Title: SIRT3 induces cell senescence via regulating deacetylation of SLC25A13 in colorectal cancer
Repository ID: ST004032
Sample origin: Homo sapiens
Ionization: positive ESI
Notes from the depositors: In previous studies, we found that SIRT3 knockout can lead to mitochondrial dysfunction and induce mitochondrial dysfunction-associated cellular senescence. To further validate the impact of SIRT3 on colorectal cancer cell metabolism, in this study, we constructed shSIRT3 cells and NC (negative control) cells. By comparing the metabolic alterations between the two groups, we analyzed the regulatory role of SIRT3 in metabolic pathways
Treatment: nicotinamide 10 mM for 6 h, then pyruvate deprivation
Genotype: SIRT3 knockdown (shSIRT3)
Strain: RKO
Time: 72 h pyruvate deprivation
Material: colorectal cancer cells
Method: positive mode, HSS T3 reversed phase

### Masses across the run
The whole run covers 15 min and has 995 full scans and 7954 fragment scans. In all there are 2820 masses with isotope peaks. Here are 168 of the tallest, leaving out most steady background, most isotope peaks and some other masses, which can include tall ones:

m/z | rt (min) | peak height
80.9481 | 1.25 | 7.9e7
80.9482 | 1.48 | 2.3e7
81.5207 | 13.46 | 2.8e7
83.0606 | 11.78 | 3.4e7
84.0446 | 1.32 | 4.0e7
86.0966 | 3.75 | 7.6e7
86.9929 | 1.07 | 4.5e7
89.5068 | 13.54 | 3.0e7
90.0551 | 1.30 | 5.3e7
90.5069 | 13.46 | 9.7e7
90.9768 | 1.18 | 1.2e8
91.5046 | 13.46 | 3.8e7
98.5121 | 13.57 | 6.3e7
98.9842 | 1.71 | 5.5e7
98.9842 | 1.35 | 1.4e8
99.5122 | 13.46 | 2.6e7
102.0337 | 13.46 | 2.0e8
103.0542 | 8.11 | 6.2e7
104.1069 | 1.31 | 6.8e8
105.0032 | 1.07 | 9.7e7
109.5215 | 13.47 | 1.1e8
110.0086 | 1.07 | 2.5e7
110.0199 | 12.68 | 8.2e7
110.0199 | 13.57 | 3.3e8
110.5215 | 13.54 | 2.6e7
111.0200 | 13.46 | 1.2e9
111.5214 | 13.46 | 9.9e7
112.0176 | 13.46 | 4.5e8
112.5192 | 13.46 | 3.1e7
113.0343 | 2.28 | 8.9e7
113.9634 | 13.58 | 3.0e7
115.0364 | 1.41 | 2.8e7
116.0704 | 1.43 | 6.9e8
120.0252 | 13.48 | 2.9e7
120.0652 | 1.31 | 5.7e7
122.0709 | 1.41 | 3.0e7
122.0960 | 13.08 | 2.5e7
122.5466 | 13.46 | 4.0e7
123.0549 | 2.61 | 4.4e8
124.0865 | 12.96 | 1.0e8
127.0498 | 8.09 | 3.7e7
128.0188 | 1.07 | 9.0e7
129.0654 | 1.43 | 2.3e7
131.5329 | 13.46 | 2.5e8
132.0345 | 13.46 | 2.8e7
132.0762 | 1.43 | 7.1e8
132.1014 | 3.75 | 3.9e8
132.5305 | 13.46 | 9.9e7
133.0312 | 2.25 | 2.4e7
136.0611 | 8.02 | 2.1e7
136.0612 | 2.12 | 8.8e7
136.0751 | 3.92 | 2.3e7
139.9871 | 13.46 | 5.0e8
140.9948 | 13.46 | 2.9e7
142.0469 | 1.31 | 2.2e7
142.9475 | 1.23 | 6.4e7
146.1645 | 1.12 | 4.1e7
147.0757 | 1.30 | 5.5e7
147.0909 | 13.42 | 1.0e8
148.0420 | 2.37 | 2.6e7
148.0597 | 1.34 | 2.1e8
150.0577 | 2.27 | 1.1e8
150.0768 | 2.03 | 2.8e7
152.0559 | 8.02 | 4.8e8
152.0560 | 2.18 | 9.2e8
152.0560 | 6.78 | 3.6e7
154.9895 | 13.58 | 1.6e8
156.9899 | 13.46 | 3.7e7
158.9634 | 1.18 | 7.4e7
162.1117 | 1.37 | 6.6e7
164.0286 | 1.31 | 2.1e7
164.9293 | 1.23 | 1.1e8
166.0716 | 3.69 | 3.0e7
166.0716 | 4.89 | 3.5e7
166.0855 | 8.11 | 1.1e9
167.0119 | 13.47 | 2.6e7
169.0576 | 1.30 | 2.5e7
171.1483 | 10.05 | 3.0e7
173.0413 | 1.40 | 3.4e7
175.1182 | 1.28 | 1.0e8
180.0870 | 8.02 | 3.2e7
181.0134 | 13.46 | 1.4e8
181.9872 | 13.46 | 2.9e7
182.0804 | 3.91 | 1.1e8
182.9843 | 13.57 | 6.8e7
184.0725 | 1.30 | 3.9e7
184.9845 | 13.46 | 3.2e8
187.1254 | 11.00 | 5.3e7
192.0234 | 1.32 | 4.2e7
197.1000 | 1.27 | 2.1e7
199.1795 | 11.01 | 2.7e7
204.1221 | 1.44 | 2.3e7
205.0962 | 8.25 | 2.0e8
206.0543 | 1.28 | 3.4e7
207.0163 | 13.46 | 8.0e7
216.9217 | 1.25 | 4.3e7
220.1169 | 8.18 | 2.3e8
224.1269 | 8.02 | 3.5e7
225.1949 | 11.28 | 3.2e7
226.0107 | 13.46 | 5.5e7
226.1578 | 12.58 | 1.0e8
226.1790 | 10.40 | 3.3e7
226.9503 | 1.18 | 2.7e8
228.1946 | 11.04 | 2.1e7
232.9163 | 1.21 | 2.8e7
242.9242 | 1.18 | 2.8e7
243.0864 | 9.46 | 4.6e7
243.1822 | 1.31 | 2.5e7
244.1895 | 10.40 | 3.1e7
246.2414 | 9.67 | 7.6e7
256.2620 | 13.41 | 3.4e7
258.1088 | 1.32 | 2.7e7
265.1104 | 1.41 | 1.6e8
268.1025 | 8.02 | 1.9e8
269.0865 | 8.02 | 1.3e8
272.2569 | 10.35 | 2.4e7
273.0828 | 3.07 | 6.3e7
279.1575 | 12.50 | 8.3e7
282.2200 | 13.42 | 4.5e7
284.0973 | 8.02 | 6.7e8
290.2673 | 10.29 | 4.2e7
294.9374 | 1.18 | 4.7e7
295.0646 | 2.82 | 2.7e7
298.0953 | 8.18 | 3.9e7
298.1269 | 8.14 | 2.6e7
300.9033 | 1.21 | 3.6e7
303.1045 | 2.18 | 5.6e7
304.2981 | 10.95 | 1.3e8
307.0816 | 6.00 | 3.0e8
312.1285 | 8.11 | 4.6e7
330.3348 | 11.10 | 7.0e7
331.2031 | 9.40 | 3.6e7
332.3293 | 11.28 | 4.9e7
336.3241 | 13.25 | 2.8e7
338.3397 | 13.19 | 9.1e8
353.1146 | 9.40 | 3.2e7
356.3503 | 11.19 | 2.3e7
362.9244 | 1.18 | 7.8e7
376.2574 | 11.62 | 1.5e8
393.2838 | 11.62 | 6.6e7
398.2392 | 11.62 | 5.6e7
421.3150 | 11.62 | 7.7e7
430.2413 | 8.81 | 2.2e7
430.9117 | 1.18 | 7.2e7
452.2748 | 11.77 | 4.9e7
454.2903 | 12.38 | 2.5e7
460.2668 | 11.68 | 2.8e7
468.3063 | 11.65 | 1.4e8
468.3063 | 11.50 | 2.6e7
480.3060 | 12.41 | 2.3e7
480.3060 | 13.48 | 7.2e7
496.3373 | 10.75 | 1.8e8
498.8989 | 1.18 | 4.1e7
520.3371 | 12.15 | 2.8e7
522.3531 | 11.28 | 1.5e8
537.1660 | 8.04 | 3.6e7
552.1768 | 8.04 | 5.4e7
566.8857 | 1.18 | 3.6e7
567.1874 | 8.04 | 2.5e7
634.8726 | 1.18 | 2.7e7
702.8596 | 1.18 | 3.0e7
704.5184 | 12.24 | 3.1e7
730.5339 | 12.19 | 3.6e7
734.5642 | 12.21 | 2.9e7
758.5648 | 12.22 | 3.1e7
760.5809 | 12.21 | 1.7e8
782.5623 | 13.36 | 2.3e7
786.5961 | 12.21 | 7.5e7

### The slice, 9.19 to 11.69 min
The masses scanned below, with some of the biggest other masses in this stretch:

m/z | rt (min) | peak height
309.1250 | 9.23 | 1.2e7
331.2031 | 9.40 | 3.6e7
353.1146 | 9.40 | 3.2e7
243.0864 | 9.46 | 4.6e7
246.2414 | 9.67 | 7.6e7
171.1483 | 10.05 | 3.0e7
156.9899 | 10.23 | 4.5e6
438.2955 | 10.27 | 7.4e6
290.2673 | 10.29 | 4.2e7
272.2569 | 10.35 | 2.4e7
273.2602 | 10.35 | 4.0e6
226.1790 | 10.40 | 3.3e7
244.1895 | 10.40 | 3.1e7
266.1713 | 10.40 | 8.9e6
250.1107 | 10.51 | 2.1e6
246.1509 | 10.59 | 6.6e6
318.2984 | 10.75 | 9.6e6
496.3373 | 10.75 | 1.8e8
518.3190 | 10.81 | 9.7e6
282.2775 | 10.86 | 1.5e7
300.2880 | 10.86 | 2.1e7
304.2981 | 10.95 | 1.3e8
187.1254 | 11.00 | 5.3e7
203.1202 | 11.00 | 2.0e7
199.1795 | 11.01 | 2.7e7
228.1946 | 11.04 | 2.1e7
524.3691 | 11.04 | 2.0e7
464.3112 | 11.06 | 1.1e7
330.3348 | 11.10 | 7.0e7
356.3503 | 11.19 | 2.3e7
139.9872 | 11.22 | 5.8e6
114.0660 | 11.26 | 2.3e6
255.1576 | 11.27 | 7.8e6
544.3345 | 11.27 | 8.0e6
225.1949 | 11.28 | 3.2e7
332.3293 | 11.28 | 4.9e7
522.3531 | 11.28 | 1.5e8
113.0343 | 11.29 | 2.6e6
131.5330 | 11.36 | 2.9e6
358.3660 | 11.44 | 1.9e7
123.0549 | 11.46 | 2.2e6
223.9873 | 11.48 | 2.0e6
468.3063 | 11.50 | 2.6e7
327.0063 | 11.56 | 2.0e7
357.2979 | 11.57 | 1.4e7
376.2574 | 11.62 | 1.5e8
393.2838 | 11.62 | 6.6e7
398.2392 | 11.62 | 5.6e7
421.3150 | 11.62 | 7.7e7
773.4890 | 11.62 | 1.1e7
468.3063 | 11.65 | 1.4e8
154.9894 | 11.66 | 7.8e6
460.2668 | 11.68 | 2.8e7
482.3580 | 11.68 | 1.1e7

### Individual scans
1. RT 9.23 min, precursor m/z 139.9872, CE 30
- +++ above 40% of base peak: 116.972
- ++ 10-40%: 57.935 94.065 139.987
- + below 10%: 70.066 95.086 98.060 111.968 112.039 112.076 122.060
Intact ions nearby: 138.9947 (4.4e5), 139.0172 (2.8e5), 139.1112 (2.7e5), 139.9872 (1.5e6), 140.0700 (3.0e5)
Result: Unknown.

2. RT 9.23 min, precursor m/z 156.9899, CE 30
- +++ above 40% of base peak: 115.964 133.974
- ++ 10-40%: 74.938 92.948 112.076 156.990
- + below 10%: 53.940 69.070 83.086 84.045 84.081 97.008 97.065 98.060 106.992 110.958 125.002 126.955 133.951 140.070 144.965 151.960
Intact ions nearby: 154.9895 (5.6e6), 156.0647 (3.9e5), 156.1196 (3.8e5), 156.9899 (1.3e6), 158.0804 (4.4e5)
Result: Likely inorganic or metal-containing ion.

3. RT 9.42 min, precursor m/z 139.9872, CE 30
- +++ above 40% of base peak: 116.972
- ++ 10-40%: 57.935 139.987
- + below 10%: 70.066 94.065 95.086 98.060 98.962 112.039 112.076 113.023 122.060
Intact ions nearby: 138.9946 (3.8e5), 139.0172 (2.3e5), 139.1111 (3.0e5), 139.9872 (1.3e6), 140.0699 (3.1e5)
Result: Likely inorganic or metal-containing ion. A better scan would help confirm this.

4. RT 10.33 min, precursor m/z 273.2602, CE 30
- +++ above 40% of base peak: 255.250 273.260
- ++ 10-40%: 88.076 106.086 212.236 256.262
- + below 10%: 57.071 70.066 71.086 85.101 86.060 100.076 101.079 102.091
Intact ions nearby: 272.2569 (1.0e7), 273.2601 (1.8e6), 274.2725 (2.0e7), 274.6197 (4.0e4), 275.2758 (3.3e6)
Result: The ion is C16H34NO2+. What was isolated is the M+1 isotope of that ion.

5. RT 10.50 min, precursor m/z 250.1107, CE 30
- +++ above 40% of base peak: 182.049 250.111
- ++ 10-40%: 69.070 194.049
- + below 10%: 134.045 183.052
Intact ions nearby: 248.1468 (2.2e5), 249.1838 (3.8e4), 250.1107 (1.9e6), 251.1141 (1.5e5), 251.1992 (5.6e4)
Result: Tentatively N-(3-methylbut-2-enyl)-2-methylsulfanyl-7H-purin-6-amine, CSc1nc(NCC=C(C)C)c2[nH]cnc2n1 (C11H15N5S, [M+H]+).
Annotated peaks: m/z 250.111 C11H16N5S+ (precursor) | m/z 194.049 C7H8N5S+ loss of C4H8 | m/z 182.049 C6H8N5S+ loss of C5H8 | m/z 69.070 C5H9+
Possible structures for C11H15N5S [M+H]+ (probability): N-(3-methylbut-2-enyl)-2-methylsulfanyl-7H-purin-6-amine, CSc1nc(NCC=C(C)C)c2[nH]cnc2n1 (0.62) | something else (0.38)

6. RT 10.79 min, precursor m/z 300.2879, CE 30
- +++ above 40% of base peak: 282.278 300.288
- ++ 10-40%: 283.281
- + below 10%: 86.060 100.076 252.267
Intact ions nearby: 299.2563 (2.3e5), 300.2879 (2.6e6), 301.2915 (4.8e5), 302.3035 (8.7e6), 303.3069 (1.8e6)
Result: The ion is C18H38NO2+.

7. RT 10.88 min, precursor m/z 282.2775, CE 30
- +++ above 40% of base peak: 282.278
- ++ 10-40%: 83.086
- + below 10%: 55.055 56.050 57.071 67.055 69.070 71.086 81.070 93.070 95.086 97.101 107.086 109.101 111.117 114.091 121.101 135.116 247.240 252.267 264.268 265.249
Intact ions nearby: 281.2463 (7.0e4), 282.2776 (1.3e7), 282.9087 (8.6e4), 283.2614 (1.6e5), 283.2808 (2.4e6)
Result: Ion C18H36NO+, likely [M+H]+ of C18H35NO; structure open.
Annotated peaks: m/z 282.278 C18H36NO+ (precursor) | m/z 264.268 C18H34N+ loss of H2O | m/z 252.267 C17H34N+ loss of CH2O | m/z 135.116 C10H15+ | m/z 121.101 C9H13+ | m/z 114.091 C6H12NO+ | m/z 111.117 C8H15+ | m/z 109.101 C8H13+ | m/z 107.086 C8H11+ | m/z 97.101 C7H13+ | m/z 95.086 C7H11+ | m/z 93.070 C7H9+ | m/z 83.086 C6H11+ | m/z 81.070 C6H9+ | m/z 71.086 C5H11+ | m/z 69.070 C5H9+ | m/z 67.055 C5H7+ | m/z 57.071 C4H9+ | m/z 56.050 C3H6N+ | m/z 55.055 C4H7+

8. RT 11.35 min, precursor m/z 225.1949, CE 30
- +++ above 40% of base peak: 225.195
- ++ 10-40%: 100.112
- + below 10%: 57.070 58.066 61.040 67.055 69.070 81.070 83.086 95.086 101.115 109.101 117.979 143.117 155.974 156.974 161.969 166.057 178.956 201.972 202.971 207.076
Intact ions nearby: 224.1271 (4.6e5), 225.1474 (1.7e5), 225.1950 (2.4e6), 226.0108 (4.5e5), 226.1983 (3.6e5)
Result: [M+H]+ of C13H24N2O, probably Dicyclohexylurea, O=C(NC1CCCCC1)NC1CCCCC1.
Annotated peaks: m/z 225.195 C13H25N2O+ (precursor) | m/z 143.117 C7H15N2O+ (piece *NC(=O)NC1CCCCC1) | m/z 109.101 C8H13+ | m/z 100.112 C6H14N+ (piece *NC1CCCCC1) | m/z 95.086 C7H11+ | m/z 83.086 C6H11+ (piece *C1CCCCC1) | m/z 81.070 C6H9+ | m/z 58.066 C3H8N+
Possible structures for C13H24N2O [M+H]+ (probability): Dicyclohexylurea, O=C(NC1CCCCC1)NC1CCCCC1 (0.77) | something else (0.23)

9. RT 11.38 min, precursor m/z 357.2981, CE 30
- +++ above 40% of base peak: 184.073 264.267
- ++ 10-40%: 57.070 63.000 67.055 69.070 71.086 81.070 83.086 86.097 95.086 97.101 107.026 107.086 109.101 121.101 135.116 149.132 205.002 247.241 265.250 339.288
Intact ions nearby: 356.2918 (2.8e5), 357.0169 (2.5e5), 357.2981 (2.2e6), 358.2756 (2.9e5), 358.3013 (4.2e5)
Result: Mass differences fit H2O to 339.288. Fragments with one fitting formula: 149.132 C11H17+, 135.116 C10H15+, 121.101 C9H13+, 109.101 C8H13+, 107.086 C8H11+, 97.101 C7H13+, 95.086 C7H11+, 86.097 C5H12N+, 83.086 C6H11+, 81.070 C6H9+, 71.086 C5H11+, 69.070 C5H9+.

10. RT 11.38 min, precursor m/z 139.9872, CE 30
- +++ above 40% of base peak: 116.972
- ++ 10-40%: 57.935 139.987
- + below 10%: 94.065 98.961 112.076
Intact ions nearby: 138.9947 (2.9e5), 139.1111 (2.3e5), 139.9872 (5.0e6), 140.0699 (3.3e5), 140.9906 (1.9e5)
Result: Likely inorganic or metal-containing ion.

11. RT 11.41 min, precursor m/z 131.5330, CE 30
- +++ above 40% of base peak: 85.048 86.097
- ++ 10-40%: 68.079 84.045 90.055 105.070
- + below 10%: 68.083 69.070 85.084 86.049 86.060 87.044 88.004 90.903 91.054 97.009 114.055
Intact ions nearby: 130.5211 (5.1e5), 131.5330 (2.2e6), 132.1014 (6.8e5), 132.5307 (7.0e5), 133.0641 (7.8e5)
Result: No annotation.

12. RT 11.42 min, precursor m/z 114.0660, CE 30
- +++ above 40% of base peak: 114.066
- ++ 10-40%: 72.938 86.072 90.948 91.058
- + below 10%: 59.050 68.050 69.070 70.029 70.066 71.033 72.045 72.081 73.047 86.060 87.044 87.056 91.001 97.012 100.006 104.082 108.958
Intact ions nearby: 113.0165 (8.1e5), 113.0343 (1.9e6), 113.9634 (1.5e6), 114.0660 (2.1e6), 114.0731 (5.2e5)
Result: The ion is C4H8N3O+. A better scan would help confirm this. The spectrum may be mixed.

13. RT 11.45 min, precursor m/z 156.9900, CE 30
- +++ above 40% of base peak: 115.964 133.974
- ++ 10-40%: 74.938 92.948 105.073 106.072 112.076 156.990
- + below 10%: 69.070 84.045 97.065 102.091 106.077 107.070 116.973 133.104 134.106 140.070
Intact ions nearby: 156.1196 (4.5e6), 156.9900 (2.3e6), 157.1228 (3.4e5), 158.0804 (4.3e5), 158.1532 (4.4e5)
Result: Likely inorganic or metal-containing ion. A better scan would help confirm this.

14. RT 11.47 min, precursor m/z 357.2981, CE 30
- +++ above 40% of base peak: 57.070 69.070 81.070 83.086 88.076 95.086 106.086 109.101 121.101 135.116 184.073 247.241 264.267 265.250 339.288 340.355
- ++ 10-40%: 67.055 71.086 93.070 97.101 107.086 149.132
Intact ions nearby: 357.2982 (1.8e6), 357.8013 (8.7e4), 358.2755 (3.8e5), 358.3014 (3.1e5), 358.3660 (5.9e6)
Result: Mass differences fit H2O to 339.288. Fragments with one fitting formula: 149.132 C11H17+, 135.116 C10H15+, 121.101 C9H13+, 109.101 C8H13+, 107.086 C8H11+, 106.086 C4H12NO2+, 97.101 C7H13+, 95.086 C7H11+, 93.070 C7H9+, 88.076 C4H10NO+, 83.086 C6H11+, 81.070 C6H9+, 71.086 C5H11+, 69.070 C5H9+.

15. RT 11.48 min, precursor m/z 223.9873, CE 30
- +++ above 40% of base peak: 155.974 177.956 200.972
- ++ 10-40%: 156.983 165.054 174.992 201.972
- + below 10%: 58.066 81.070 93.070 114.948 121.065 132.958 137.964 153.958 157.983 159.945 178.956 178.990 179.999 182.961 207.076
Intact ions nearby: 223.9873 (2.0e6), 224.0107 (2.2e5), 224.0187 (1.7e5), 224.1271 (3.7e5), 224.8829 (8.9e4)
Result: Likely inorganic or metal-containing ion.

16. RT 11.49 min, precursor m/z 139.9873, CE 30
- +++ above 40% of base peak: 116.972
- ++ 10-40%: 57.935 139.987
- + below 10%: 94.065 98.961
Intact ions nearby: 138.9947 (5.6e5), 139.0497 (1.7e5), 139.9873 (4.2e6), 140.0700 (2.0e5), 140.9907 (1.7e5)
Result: Likely inorganic or metal-containing ion.

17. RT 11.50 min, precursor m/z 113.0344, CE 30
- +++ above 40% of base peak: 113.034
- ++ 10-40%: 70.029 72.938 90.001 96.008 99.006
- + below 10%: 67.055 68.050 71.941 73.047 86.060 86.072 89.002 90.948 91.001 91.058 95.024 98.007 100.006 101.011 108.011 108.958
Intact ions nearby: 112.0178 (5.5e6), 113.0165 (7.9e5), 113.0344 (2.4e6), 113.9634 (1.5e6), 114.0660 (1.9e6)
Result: Tentatively Uracil, O=c1cc[nH]c(=O)[nH]1 (C4H4N2O2, [M+H]+).

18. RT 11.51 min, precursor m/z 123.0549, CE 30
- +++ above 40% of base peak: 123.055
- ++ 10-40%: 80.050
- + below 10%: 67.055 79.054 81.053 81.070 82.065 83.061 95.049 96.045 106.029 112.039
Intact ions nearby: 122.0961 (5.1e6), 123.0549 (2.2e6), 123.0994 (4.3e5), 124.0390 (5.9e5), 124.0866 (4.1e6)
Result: Tentatively Nicotinamide, NC(=O)c1cccnc1 (C6H6N2O, [M+H]+).
Annotated peaks: m/z 123.055 C6H7N2O+ (precursor) | m/z 106.029 C6H4NO+ loss of NH3 | m/z 96.045 C5H6NO+ loss of HCN | m/z 80.050 C5H6N+ loss of HNCO
Possible structures for C6H6N2O [M+H]+ (probability): Nicotinamide, NC(=O)c1cccnc1 (0.57) | something else (0.43)

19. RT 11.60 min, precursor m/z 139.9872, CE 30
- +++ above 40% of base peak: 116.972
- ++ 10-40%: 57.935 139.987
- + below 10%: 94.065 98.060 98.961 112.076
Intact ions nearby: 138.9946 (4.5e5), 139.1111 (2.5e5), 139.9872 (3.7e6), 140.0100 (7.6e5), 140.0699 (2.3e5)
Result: Likely inorganic or metal-containing ion.

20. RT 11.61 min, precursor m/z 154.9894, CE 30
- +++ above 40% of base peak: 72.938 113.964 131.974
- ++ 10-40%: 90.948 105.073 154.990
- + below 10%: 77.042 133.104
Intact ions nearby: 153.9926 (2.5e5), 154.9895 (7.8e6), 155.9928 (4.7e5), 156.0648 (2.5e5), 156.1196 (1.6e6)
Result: Likely inorganic or metal-containing ion.

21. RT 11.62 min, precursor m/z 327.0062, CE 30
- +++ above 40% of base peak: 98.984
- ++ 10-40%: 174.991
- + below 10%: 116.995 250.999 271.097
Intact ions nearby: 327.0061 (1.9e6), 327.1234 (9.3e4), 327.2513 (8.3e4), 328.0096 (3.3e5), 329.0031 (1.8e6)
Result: Tentative composition C9H19Cl3O4P+.

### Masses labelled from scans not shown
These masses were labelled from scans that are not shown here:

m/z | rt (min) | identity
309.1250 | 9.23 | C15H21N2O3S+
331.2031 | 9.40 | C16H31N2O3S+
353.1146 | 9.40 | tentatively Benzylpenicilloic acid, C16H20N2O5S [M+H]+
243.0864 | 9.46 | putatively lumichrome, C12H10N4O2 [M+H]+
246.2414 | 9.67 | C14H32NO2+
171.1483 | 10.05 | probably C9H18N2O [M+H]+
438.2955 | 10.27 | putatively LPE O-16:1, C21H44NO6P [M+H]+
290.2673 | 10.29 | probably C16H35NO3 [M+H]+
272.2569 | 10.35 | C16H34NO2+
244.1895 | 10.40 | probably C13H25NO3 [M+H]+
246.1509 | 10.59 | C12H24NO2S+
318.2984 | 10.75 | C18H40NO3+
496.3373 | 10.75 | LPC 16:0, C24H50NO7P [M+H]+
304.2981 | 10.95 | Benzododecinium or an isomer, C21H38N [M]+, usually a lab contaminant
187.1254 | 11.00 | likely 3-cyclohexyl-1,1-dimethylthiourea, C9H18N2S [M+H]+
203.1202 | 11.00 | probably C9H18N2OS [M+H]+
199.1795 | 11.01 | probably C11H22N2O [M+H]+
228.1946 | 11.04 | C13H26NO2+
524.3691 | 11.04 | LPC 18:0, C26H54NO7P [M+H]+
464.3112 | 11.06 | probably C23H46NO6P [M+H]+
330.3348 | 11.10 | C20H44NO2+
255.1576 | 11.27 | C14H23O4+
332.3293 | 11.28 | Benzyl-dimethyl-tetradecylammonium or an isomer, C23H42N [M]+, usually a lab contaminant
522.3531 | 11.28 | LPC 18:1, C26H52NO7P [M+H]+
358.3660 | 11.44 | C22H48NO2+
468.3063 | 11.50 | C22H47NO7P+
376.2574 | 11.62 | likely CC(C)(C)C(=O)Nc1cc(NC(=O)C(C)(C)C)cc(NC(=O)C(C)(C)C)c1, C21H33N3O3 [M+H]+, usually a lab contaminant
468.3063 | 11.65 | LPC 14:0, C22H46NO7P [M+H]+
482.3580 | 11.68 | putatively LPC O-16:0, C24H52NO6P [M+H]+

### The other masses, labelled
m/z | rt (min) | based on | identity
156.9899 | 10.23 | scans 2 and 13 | probably an inorganic or metal-containing ion
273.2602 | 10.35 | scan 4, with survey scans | probably an isotope peak of 272.2569
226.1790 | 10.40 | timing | probably [M+H-H2O]+ of the molecule that gives 244.1895 (C13H25NO3)
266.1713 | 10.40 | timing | probably [M+Na]+ of the molecule that gives 244.1895 (C13H25NO3)
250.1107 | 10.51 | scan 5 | tentatively N-(3-methylbut-2-enyl)-2-methylsulfanyl-7H-purin-6-amine, C11H15N5S [M+H]+
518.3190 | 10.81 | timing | probably [M+Na]+ of the molecule that gives 496.3373 (LPC 16:0)
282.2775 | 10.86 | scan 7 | probably C18H35NO [M+H]+
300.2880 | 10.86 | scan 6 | probably C18H38NO2+
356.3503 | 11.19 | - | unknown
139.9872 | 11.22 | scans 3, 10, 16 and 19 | probably an inorganic or metal-containing ion
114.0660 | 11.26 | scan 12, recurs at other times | probably C4H8N3O+ (the spectrum may be mixed) (perhaps background, or a peak's tail)
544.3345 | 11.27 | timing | probably [M+Na]+ of the molecule that gives 522.3531 (LPC 18:1)
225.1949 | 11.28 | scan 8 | likely Dicyclohexylurea, C13H24N2O [M+H]+, usually a lab contaminant
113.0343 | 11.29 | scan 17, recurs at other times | tentatively Uracil, C4H4N2O2 [M+H]+ (perhaps background, or a peak's tail)
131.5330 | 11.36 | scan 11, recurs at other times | unknown (perhaps background, or a peak's tail)
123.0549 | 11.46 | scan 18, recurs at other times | tentatively Nicotinamide, C6H6N2O [M+H]+ (perhaps background, or a peak's tail)
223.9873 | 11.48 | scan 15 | probably an inorganic or metal-containing ion
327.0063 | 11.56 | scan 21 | tentatively C9H19Cl3O4P+
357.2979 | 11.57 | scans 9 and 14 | unknown
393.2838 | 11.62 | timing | probably [M+NH4]+ of the molecule that gives 376.2574 (C21H33N3O3), usually a lab contaminant
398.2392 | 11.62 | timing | probably [M+Na]+ of the molecule that gives 376.2574 (C21H33N3O3), usually a lab contaminant
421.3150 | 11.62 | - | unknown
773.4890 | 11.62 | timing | probably [2M+Na]+ of the molecule that gives 376.2574 (C21H33N3O3), usually a lab contaminant
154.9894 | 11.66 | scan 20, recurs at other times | probably an inorganic or metal-containing ion (perhaps background, or a peak's tail)
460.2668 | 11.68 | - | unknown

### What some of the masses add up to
- At 10.40 min, 3 masses probably come from one molecule, C13H25NO3: 244.1895 [M+H]+, 266.1713 [M+Na]+ and 226.1790 [M+H-H2O]+.
- At 10.75 min, 2 masses probably come from one molecule, LPC 16:0 (C24H50NO7P): 496.3373 [M+H]+ and 518.3190 [M+Na]+.
- At 11.28 min, 2 masses probably come from one molecule, LPC 18:1 (C26H52NO7P): 522.3531 [M+H]+ and 544.3345 [M+Na]+.
- At 11.62 min, 4 masses probably come from one molecule, likely CC(C)(C)C(=O)Nc1cc(NC(=O)C(C)(C)C)cc(NC(=O)C(C)(C)C)c1 (C21H33N3O3), usually a lab contaminant: 376.2574 [M+H]+, 398.2392 [M+Na]+, 393.2838 [M+NH4]+ and 773.4890 [2M+Na]+.